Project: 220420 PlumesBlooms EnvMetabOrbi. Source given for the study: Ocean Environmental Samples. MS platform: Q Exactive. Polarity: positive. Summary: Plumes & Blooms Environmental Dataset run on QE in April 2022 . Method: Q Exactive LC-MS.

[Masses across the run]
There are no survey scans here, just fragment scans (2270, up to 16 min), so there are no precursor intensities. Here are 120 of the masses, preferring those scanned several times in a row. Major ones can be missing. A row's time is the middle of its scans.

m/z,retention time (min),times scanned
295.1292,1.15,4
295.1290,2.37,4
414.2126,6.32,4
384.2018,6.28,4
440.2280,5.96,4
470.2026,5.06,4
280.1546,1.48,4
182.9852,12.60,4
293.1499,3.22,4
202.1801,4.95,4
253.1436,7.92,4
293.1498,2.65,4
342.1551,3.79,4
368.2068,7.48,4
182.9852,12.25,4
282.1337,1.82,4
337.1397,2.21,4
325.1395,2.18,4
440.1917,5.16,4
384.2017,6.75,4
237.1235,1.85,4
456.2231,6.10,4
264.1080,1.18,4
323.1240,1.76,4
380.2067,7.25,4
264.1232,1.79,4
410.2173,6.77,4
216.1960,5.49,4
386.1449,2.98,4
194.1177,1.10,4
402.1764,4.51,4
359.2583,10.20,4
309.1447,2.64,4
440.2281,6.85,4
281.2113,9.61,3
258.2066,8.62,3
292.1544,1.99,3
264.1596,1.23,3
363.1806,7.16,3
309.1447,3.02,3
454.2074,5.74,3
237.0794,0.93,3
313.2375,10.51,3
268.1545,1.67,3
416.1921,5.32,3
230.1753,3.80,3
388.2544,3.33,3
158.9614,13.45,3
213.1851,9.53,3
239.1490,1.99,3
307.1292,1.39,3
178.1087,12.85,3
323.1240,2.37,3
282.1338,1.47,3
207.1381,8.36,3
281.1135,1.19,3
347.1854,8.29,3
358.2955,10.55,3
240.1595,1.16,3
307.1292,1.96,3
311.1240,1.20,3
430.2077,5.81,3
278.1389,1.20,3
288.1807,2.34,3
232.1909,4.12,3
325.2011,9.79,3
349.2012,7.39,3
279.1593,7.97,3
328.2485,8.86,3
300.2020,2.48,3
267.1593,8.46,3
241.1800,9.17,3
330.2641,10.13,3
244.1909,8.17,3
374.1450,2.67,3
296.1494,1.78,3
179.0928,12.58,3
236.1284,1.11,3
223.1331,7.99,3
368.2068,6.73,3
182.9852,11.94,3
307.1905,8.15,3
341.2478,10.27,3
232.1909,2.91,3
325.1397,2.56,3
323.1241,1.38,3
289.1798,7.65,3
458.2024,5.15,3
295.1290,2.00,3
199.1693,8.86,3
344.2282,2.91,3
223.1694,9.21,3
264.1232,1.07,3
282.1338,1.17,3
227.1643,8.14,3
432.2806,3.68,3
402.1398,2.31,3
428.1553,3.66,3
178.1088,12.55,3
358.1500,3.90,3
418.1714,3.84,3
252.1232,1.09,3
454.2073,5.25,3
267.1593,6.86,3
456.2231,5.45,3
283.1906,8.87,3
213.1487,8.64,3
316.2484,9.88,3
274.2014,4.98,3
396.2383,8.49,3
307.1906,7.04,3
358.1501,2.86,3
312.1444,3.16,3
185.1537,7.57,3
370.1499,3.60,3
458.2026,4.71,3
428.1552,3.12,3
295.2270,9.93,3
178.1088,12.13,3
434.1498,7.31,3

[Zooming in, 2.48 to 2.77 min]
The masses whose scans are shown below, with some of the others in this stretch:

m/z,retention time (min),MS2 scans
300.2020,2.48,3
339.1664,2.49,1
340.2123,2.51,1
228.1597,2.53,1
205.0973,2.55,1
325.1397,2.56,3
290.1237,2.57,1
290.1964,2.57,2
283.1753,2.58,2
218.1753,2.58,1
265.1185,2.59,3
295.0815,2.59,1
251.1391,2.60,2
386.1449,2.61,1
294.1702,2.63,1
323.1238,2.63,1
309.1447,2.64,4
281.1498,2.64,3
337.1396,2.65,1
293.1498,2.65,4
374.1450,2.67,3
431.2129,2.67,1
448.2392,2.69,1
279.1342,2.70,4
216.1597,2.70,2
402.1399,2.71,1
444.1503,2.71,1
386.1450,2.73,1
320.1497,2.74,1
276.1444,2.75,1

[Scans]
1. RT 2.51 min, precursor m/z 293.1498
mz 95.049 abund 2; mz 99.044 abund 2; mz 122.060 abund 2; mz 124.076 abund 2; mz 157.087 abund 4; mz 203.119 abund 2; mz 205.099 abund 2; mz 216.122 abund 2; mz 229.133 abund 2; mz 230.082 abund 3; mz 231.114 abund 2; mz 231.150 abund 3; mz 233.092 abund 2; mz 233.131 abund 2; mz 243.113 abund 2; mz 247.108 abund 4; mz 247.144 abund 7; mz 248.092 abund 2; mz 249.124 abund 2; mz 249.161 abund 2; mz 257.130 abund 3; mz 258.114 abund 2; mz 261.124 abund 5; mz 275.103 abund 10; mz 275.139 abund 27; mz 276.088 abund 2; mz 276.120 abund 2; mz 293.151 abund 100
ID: The ion is C15H21N2O4+. (p = 1.00).
Peak assignments: 293.151: C15H21N2O4+ (precursor); 275.139: C15H19N2O3+ (H2O lost); 261.124: C14H17N2O3+ (CH4O lost); 258.114: C15H16NO3+ (H2O + NH3 lost); 257.130: C15H17N2O2+ (2 H2O lost); 249.161: C14H21N2O2+ (CO2 lost); 249.124: C13H17N2O3+ (C2H4O lost); 248.092: C13H14NO4+ (C2H7N lost); 247.144: C14H19N2O2+ (CH2O2 lost); 247.108: C13H15N2O3+ (C2H6O lost); 243.113: C14H15N2O2+; 233.092: C12H13N2O3+ (C3H8O lost); 231.150: C14H19N2O+ (CH2O3 lost); 230.082: C13H12NO3+; 157.087: C8H13O3+; 124.076: C7H10NO+; 122.060: C7H8NO+; 99.044: C5H7O2+; 95.049: C6H7O+

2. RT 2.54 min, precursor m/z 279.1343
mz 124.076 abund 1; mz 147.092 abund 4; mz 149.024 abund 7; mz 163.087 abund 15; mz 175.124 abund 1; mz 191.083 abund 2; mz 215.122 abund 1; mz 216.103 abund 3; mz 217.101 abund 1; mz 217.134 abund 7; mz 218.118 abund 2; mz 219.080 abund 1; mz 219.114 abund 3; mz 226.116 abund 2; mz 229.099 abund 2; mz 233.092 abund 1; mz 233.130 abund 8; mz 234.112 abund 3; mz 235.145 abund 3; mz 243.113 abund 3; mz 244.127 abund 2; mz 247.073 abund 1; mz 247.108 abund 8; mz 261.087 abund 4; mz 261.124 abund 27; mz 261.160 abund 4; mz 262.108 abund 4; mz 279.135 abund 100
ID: The ion is C14H19N2O4+. (p = 0.95).
Peak assignments: 279.135: C14H19N2O4+ (precursor); 262.108: C14H16NO4+ (NH3 lost); 261.124: C14H17N2O3+ (H2O lost); 247.108: C13H15N2O3+ (CH4O lost); 243.113: C14H15N2O2+ (2 H2O lost); 235.145: C13H19N2O2+ (CO2 lost); 234.112: C13H16NO3+ (CH3NO lost); 233.130: C13H17N2O2+ (CH2O2 lost); 233.092: C12H13N2O3+ (C2H6O lost); 218.118: C13H16NO2+ (CH3NO2 lost); 217.134: C13H17N2O+ (CH2O3 lost); 216.103: C13H14NO2+ (CH5NO2 lost); 175.124: C11H15N2+; 163.087: C9H11N2O+; 149.024: C8H5O3+; 147.092: C9H11N2+; 124.076: C7H10NO+

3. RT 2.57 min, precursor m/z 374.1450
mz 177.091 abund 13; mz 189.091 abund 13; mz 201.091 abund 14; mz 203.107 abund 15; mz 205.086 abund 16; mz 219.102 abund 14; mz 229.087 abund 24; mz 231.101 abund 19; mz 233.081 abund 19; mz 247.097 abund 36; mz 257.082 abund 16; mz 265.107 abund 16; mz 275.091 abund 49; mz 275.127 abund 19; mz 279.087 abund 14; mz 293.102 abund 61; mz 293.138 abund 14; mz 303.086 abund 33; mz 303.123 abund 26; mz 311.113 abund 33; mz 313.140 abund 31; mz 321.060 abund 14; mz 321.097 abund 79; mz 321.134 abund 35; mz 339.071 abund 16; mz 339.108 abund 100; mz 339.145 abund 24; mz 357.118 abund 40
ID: Ion C16H24NO9+, likely [M+NH4]+ of C16H20O9; structure open. (p = 0.97).
Peak assignments: 357.118: C16H21O9+ (NH3 lost); 339.108: C16H19O8+ (H2O + NH3 lost); 321.097: C16H17O7+ (2 H2O + NH3 lost); 311.113: C15H19O7+ (CH5NO2 lost); 303.086: C16H15O6+; 293.102: C15H17O6+; 279.087: C14H15O6+; 275.091: C15H15O5+; 265.107: C14H17O5+; 257.082: C15H13O4+; 247.097: C14H15O4+; 233.081: C13H13O4+; 231.101: C14H15O3+; 229.087: C14H13O3+; 219.102: C13H15O3+; 205.086: C12H13O3+; 203.107: C13H15O2+; 201.091: C13H13O2+; 189.091: C12H13O2+; 177.091: C11H13O2+

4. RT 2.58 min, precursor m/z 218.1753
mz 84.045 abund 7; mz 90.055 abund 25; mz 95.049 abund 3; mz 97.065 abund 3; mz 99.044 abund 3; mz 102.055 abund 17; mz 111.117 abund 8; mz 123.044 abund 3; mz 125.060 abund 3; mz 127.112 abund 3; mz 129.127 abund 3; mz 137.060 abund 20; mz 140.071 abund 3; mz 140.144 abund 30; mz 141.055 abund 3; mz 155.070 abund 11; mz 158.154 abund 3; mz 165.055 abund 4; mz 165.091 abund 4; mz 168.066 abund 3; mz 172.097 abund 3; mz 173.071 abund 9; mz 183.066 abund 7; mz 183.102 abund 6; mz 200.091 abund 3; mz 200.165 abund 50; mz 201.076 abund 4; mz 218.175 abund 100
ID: Ion C11H24NO3+, likely [M+H]+ of C11H23NO3; structure open. (p = 0.97). Likely class: Carboxylic acids and derivatives.
Peak assignments: 218.175: C11H24NO3+ (precursor); 200.165: C11H22NO2+ (H2O lost); 158.154: C9H20NO+ (C2H4O2 lost); 140.144: C9H18N+ (C2H6O3 lost); 129.127: C8H17O+ (C3H7NO2 lost); 127.112: C8H15O+ (C3H9NO2 lost); 111.117: C8H15+; 102.055: C4H8NO2+; 99.044: C5H7O2+; 97.065: C6H9O+; 95.049: C6H7O+; 90.055: C3H8NO2+; 84.045: C4H6NO+

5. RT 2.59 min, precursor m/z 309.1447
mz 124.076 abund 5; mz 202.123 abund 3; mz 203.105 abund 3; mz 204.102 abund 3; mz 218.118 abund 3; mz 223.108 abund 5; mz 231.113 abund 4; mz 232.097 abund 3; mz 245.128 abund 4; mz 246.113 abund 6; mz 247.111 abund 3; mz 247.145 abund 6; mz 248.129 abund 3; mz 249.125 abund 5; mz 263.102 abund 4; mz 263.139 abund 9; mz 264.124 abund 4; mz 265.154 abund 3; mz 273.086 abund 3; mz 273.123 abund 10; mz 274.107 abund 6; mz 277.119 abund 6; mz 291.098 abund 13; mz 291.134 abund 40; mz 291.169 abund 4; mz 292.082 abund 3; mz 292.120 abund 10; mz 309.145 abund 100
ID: The ion is C15H21N2O5+. (p = 0.99).
Peak assignments: 309.145: C15H21N2O5+ (precursor); 291.134: C15H19N2O4+ (H2O lost); 277.119: C14H17N2O4+ (CH4O lost); 274.107: C15H16NO4+ (H2O + NH3 lost); 273.123: C15H17N2O3+ (2 H2O lost); 265.154: C14H21N2O3+ (CO2 lost); 263.139: C14H19N2O3+ (CH2O2 lost); 263.102: C13H15N2O4+ (C2H6O lost); 248.129: C14H18NO3+ (CH3NO2 lost); 247.145: C14H19N2O2+ (CH2O3 lost); 246.113: C14H16NO3+ (CH5NO2 lost); 245.128: C14H17N2O2+ (CH2O2 + H2O lost); 232.097: C13H14NO3+ (C2H7NO2 lost); 231.113: C13H15N2O2+ (C2H6O3 lost); 223.108: C11H15N2O3+ (C4H6O2 lost); 218.118: C13H16NO2+ (C2H5NO3 lost); 204.102: C12H14NO2+; 202.123: C13H16NO+; 124.076: C7H10NO+

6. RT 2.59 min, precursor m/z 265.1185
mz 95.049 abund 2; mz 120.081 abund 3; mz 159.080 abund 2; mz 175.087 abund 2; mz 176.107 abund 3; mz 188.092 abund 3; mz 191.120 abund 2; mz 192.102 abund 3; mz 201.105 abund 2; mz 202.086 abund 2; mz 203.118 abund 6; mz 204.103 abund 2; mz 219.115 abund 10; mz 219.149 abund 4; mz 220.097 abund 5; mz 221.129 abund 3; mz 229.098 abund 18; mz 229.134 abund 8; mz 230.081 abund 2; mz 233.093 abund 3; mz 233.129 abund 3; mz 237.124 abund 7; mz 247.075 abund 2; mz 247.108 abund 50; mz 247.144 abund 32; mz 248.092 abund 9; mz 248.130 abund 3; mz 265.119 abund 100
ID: The ion is C13H17N2O4+. (p = 0.99).
Peak assignments: 265.119: C13H17N2O4+ (precursor); 248.092: C13H14NO4+ (NH3 lost); 247.108: C13H15N2O3+ (H2O lost); 237.124: C12H17N2O3+ (CO lost); 233.093: C12H13N2O3+ (CH4O lost); 230.081: C13H12NO3+ (H2O + NH3 lost); 229.098: C13H13N2O2+ (2 H2O lost); 221.129: C12H17N2O2+ (CO2 lost); 220.097: C12H14NO3+ (CH3NO lost); 204.103: C12H14NO2+ (CH3NO2 lost); 203.118: C12H15N2O+ (CH2O3 lost); 202.086: C12H12NO2+ (CH5NO2 lost); 192.102: C11H14NO2+ (C2H3NO2 lost); 188.092: C8H14NO4+ (C5H3N lost); 176.107: C11H14NO+ (C2H3NO3 lost); 175.087: C10H11N2O+ (C3H6O3 lost); 159.080: C11H11O+; 120.081: C8H10N+; 95.049: C6H7O+

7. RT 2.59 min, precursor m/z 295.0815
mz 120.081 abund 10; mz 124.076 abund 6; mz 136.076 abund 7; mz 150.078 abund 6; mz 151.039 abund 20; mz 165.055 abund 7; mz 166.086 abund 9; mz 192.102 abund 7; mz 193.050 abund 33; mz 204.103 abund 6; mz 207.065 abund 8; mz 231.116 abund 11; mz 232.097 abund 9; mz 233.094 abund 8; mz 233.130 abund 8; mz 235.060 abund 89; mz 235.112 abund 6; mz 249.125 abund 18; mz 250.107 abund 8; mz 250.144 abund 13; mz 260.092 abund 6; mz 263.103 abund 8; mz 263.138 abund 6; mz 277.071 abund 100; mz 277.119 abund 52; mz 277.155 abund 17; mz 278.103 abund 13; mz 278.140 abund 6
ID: Losses from the precursor: H2O to 277.071, C2H4O2 to 235.060. By mass alone: 150.078 C6H8N5+, 136.076 C8H10NO+, 124.076 C7H10NO+, 120.081 C8H10N+. Formula: undetermined. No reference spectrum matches.

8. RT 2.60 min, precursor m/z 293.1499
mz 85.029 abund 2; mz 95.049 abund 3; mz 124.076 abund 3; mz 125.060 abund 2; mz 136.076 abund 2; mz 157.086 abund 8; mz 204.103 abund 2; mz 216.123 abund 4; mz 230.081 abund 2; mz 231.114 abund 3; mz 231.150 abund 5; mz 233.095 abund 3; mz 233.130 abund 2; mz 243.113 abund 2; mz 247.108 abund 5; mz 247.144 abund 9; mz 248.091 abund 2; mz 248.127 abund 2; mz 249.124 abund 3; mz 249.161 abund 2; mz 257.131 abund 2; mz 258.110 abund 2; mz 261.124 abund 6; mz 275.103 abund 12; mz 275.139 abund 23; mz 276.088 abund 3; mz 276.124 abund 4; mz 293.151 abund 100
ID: The ion is C15H21N2O4+. (p = 1.00).
Peak assignments: 293.151: C15H21N2O4+ (precursor); 276.124: C15H18NO4+ (NH3 lost); 275.139: C15H19N2O3+ (H2O lost); 261.124: C14H17N2O3+ (CH4O lost); 249.161: C14H21N2O2+ (CO2 lost); 249.124: C13H17N2O3+ (C2H4O lost); 247.144: C14H19N2O2+ (CH2O2 lost); 247.108: C13H15N2O3+ (C2H6O lost); 243.113: C14H15N2O2+; 233.130: C13H17N2O2+ (C2H4O2 lost); 231.150: C14H19N2O+ (CH2O3 lost); 230.081: C13H12NO3+; 216.123: C10H18NO4+ (C5H3N lost); 204.103: C12H14NO2+ (C3H7NO2 lost); 157.086: C8H13O3+; 136.076: C8H10NO+; 125.060: C7H9O2+; 124.076: C7H10NO+; 95.049: C6H7O+; 85.029: C4H5O2+

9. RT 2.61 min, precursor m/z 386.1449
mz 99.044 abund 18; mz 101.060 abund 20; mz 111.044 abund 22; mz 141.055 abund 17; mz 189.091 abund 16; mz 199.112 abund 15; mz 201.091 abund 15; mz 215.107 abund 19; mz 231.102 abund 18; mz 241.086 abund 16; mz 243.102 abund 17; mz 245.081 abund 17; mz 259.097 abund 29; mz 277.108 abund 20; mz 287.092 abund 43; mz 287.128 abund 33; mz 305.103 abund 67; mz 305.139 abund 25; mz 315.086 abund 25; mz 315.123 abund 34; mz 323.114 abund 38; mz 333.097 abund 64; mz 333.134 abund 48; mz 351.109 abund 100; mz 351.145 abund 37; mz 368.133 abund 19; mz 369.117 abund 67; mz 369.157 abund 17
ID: Ion C17H24NO9+, likely [M+NH4]+ of C17H20O9; structure open. (p = 0.94).
Peak assignments: 368.133: C17H22NO8+ (H2O lost); 351.109: C17H19O8+ (H2O + NH3 lost); 333.097: C17H17O7+ (2 H2O + NH3 lost); 315.086: C17H15O6+; 305.103: C16H17O6+; 287.092: C16H15O5+; 277.108: C15H17O5+; 259.097: C15H15O4+; 245.081: C14H13O4+; 243.102: C15H15O3+; 241.086: C15H13O3+; 231.102: C14H15O3+; 215.107: C14H15O2+; 201.091: C13H13O2+; 199.112: C14H15O+; 189.091: C12H13O2+; 141.055: C7H9O3+; 111.044: C6H7O2+; 101.060: C5H9O2+; 99.044: C5H7O2+

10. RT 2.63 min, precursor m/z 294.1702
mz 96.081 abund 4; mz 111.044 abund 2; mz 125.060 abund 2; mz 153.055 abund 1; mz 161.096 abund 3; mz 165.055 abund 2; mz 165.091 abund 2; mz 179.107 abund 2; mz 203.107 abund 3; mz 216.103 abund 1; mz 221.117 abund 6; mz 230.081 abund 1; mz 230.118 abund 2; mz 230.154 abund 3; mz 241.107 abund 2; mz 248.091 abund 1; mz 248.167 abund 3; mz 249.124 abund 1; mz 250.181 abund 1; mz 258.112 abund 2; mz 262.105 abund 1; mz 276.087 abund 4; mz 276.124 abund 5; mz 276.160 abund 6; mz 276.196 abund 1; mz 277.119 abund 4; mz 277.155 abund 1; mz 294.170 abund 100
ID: Best ion formula, uncertain: C16H24NO4+. (p = 0.89).
Peak assignments: 294.170: C16H24NO4+ (precursor); 276.160: C16H22NO3+ (H2O lost); 250.181: C15H24NO2+ (CO2 lost); 230.154: C15H20NO+ (CH2O2 + H2O lost); 230.118: C14H16NO2+; 221.117: C13H17O3+ (C3H7NO lost); 216.103: C13H14NO2+; 203.107: C13H15O2+ (C3H9NO2 lost); 179.107: C11H15O2+; 165.091: C10H13O2+; 165.055: C9H9O3+; 161.096: C11H13O+; 153.055: C8H9O3+; 125.060: C7H9O2+; 111.044: C6H7O2+; 96.081: C6H10N+

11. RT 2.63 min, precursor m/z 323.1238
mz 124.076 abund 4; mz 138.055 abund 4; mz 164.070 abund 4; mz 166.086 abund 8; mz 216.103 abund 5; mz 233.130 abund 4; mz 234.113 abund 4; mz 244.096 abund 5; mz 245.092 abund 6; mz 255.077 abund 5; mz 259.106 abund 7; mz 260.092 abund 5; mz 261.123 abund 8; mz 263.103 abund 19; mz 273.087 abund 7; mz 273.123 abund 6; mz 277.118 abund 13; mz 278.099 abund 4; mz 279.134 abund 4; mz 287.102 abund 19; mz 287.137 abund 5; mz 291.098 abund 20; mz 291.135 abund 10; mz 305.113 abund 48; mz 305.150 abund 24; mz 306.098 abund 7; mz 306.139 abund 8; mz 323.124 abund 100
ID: The ion is C15H19N2O6+. (p = 0.99).
Peak assignments: 323.124: C15H19N2O6+ (precursor); 306.098: C15H16NO6+ (NH3 lost); 305.113: C15H17N2O5+ (H2O lost); 291.098: C14H15N2O5+ (CH4O lost); 287.102: C15H15N2O4+ (2 H2O lost); 279.134: C14H19N2O4+ (CO2 lost); 277.118: C14H17N2O4+ (CH2O2 lost); 273.087: C14H13N2O4+; 263.103: C13H15N2O4+ (C2H4O2 lost); 261.123: C14H17N2O3+ (CH2O3 lost); 260.092: C14H14NO4+ (CH5NO2 lost); 259.106: C11H17NO6+•; 255.077: C14H11N2O3+; 245.092: C13H13N2O3+ (C2H6O3 lost); 244.096: C14H14NO3+ (CH5NO3 lost); 234.113: C13H16NO3+ (C2H3NO3 lost); 216.103: C13H14NO2+; 166.086: C9H12NO2+; 164.070: C9H10NO2+; 138.055: C7H8NO2+; 124.076: C7H10NO+

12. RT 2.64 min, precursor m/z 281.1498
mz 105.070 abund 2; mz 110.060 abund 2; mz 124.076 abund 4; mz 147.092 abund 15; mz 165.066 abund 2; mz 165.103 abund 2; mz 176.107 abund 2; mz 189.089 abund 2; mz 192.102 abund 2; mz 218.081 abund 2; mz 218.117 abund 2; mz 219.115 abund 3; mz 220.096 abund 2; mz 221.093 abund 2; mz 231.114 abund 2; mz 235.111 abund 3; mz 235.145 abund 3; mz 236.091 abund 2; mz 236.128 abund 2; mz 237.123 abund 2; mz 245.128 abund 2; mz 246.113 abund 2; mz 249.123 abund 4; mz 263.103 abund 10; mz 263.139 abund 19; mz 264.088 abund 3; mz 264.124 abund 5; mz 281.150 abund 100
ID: The ion is C14H21N2O4+. (p = 0.91).
Peak assignments: 281.150: C14H21N2O4+ (precursor); 264.124: C14H18NO4+ (NH3 lost); 263.139: C14H19N2O3+ (H2O lost); 249.123: C13H17N2O3+ (CH4O lost); 246.113: C14H16NO3+ (H2O + NH3 lost); 245.128: C14H17N2O2+ (2 H2O lost); 237.123: C12H17N2O3+ (C2H4O lost); 236.128: C13H18NO3+ (CH3NO lost); 236.091: C12H14NO4+ (C2H7N lost); 235.145: C13H19N2O2+ (CH2O2 lost); 231.114: C13H15N2O2+; 221.093: C11H13N2O3+ (C3H8O lost); 220.096: C12H14NO3+ (C2H7NO lost); 218.117: C13H16NO2+ (CH5NO2 lost); 218.081: C12H12NO3+; 192.102: C11H14NO2+ (C3H7NO2 lost); 176.107: C11H14NO+; 165.103: C9H13N2O+; 165.066: C8H9N2O2+; 147.092: C9H11N2+; 124.076: C7H10NO+; 110.060: C6H8NO+; 105.070: C8H9+

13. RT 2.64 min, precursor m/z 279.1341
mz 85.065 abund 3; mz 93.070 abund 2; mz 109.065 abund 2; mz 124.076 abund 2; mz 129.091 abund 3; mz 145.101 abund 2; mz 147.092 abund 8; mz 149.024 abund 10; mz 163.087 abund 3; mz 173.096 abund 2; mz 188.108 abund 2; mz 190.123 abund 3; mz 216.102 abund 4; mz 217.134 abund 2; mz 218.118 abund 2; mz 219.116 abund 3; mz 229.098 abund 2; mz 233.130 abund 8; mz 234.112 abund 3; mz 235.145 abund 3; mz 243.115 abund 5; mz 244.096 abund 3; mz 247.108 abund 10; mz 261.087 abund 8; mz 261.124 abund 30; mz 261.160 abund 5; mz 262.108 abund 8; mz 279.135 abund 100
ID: The ion is C14H19N2O4+. (p = 0.95).
Peak assignments: 279.135: C14H19N2O4+ (precursor); 262.108: C14H16NO4+ (NH3 lost); 261.124: C14H17N2O3+ (H2O lost); 247.108: C13H15N2O3+ (CH4O lost); 235.145: C13H19N2O2+ (CO2 lost); 234.112: C13H16NO3+ (CH3NO lost); 229.098: C13H13N2O2+; 218.118: C13H16NO2+ (CH3NO2 lost); 217.134: C13H17N2O+ (CH2O3 lost); 216.102: C13H14NO2+ (CH5NO2 lost); 190.123: C12H16NO+ (C2H3NO3 lost); 188.108: C12H14NO+ (C2H5NO3 lost); 173.096: C12H13O+; 163.087: C9H11N2O+; 149.024: C8H5O3+; 147.092: C9H11N2+; 129.091: C7H13O2+; 124.076: C7H10NO+; 109.065: C7H9O+; 93.070: C7H9+; 85.065: C5H9O+

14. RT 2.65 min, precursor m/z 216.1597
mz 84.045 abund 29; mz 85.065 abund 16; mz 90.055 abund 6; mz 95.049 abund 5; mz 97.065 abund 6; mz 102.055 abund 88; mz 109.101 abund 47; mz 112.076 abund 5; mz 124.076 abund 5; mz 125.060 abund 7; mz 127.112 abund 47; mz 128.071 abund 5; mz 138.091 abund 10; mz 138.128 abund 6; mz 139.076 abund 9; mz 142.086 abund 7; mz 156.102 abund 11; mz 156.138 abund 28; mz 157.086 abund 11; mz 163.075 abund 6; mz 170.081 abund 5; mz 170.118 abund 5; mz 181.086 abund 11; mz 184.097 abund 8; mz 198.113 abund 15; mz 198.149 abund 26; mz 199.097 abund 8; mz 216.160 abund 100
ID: Ion C11H22NO3+, likely [M+H]+ of C11H21NO3; structure open. (p = 0.94).
Peak assignments: 216.160: C11H22NO3+ (precursor); 198.149: C11H20NO2+ (H2O lost); 170.118: C9H16NO2+ (C2H6O lost); 157.086: C8H13O3+ (C3H9N lost); 156.138: C9H18NO+ (C2H4O2 lost); 156.102: C8H14NO2+ (C3H8O lost); 142.086: C7H12NO2+ (C4H10O lost); 139.076: C8H11O2+; 138.128: C9H16N+ (C2H6O3 lost); 138.091: C8H12NO+; 128.071: C6H10NO2+ (C5H12O lost); 127.112: C8H15O+ (C3H7NO2 lost); 112.076: C6H10NO+; 109.101: C8H13+; 102.055: C4H8NO2+; 97.065: C6H9O+; 95.049: C6H7O+; 90.055: C3H8NO2+; 85.065: C5H9O+; 84.045: C4H6NO+

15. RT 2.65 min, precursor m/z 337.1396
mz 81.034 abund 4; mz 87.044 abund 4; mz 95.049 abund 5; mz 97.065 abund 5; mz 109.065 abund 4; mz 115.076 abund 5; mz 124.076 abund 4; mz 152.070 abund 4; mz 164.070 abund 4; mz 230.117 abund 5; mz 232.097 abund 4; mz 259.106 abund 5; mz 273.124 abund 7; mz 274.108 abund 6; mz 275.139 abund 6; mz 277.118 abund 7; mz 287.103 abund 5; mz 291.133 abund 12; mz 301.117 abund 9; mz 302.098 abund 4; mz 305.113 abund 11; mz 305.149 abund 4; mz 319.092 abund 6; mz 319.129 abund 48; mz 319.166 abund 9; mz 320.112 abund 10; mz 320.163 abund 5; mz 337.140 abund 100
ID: Ion C16H21N2O6+, likely [M+H]+ of C16H20N2O6; structure open. (p = 0.76).
Peak assignments: 337.140: C16H21N2O6+ (precursor); 319.129: C16H19N2O5+ (H2O lost); 305.113: C15H17N2O5+ (CH4O lost); 287.103: C15H15N2O4+; 277.118: C14H17N2O4+ (C2H4O2 lost); 275.139: C15H19N2O3+ (CH2O3 lost); 274.108: C15H16NO4+ (CH5NO2 lost); 273.124: C15H17N2O3+ (CH2O2 + H2O lost); 259.106: C11H17NO6+•; 232.097: C13H14NO3+; 230.117: C14H16NO2+; 164.070: C9H10NO2+; 152.070: C8H10NO2+; 124.076: C7H10NO+; 115.076: C6H11O2+; 109.065: C7H9O+; 97.065: C6H9O+; 95.049: C6H7O+; 87.044: C4H7O2+; 81.034: C5H5O+

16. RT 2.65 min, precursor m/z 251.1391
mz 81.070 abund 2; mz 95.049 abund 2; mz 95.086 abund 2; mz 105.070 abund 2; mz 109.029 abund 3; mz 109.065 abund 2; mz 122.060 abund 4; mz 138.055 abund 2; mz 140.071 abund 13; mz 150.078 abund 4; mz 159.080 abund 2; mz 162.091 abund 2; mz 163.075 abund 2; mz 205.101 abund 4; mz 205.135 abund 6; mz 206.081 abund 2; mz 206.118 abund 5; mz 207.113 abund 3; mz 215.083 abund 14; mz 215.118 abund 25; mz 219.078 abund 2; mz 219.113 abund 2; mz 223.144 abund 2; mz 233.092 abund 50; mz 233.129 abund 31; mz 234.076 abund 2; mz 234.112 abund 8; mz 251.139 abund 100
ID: Ion C13H19N2O3+, likely [M+H]+ of C13H18N2O3; structure open. (p = 0.77).
Peak assignments: 251.139: C13H19N2O3+ (precursor); 234.112: C13H16NO3+ (NH3 lost); 233.129: C13H17N2O2+ (H2O lost); 219.113: C12H15N2O2+ (CH4O lost); 215.118: C13H15N2O+ (2 H2O lost); 207.113: C11H15N2O2+ (C2H4O lost); 206.118: C12H16NO2+ (CH3NO lost); 162.091: C10H12NO+ (C3H7NO2 lost); 140.071: C7H10NO2+; 122.060: C7H8NO+; 109.029: C6H5O2+; 81.070: C6H9+

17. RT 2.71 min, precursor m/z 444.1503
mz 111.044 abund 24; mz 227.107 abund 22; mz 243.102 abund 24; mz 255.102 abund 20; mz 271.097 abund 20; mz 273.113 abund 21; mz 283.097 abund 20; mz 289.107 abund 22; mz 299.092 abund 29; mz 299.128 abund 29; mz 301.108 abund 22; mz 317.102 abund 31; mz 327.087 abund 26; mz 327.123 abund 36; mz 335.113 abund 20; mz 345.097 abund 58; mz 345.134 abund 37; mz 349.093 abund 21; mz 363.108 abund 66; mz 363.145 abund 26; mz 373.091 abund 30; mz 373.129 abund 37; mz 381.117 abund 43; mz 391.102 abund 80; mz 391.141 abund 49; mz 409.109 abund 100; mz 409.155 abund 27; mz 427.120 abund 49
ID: Ion C19H26NO11+, likely [M+NH4]+ of C19H22O11; structure open. (p = 0.97).
Peak assignments: 391.102: C19H19O9+ (2 H2O + NH3 lost); 381.117: C18H21O9+ (CH5NO2 lost); 373.091: C19H17O8+; 363.108: C18H19O8+; 349.093: C17H17O8+; 345.097: C18H17O7+; 335.113: C17H19O7+; 327.087: C18H15O6+; 317.102: C17H17O6+; 301.108: C17H17O5+; 299.128: C18H19O4+; 299.092: C17H15O5+; 289.107: C16H17O5+; 283.097: C17H15O4+; 273.113: C16H17O4+; 271.097: C16H15O4+; 255.102: C16H15O3+; 243.102: C15H15O3+; 227.107: C15H15O2+; 111.044: C6H7O2+

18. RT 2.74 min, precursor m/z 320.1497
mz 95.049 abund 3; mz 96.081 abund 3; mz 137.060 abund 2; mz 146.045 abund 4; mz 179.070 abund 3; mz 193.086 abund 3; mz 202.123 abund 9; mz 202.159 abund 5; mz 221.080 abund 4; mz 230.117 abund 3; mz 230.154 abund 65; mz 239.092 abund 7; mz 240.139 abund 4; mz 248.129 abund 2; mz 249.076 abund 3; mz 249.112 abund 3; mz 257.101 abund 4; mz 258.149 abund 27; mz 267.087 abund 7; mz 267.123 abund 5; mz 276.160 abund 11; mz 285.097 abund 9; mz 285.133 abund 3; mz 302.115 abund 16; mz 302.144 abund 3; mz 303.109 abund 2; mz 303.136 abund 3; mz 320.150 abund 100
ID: Ion C17H22NO5+, likely [M+H]+ of C17H21NO5; structure open. (p = 0.85).
Peak assignments: 320.150: C17H22NO5+ (precursor); 302.115: C17H18O5+•; 276.160: C16H22NO3+ (CO2 lost); 267.123: C14H19O5+ (C3H3N lost); 258.149: C16H20NO2+ (CH2O3 lost); 249.112: C14H17O4+ (C3H5NO lost); 249.076: C13H13O5+ (C4H9N lost); 240.139: C16H18NO+ (CH4O4 lost); 239.092: C12H15O5+ (C5H7N lost); 230.154: C15H20NO+ (C2H2O4 lost); 230.117: C14H16NO2+ (C3H6O3 lost); 221.080: C12H13O4+ (C5H9NO lost); 202.159: C14H20N+; 202.123: C13H16NO+; 193.086: C11H13O3+; 179.070: C10H11O3+; 146.045: C5H8NO4+; 96.081: C6H10N+; 95.049: C6H7O+

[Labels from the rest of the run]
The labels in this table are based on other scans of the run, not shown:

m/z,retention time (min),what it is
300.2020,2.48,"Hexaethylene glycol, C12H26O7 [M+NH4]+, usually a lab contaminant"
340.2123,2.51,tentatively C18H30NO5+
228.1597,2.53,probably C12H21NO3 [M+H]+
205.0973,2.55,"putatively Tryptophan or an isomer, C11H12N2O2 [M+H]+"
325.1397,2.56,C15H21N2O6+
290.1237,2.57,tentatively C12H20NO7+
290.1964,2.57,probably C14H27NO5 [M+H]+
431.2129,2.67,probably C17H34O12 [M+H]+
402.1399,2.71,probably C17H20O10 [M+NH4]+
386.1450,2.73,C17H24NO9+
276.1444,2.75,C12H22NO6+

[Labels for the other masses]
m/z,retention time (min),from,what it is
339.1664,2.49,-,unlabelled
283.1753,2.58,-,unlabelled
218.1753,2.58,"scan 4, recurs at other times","probably C11H23NO3 [M+H]+ (perhaps background, or a peak's tail)"
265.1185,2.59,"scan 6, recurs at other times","C13H17N2O4+ (perhaps background, or a peak's tail)"
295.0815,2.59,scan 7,unlabelled
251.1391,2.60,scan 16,probably C13H18N2O3 [M+H]+
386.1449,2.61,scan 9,probably C17H20O9 [M+NH4]+
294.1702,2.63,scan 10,tentatively C16H24NO4+
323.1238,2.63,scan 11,C15H19N2O6+
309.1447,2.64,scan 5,C15H21N2O5+
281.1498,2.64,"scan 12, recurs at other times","C14H21N2O4+ (perhaps background, or a peak's tail)"
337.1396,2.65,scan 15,probably C16H20N2O6 [M+H]+
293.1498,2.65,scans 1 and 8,C15H21N2O4+
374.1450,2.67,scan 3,probably C16H20O9 [M+NH4]+
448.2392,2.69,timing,probably [M+NH4]+ of the molecule that gives 431.2129 (C17H34O12)
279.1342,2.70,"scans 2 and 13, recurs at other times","C14H19N2O4+ (perhaps background, or a peak's tail)"
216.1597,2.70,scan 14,probably C11H21NO3 [M+H]+
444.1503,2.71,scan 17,probably C19H22O11 [M+NH4]+
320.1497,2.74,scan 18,probably C17H21NO5 [M+H]+

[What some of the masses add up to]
- At 2.67 min, 2 masses probably come from one molecule, C17H34O12: 431.2129 [M+H]+ and 448.2392 [M+NH4]+.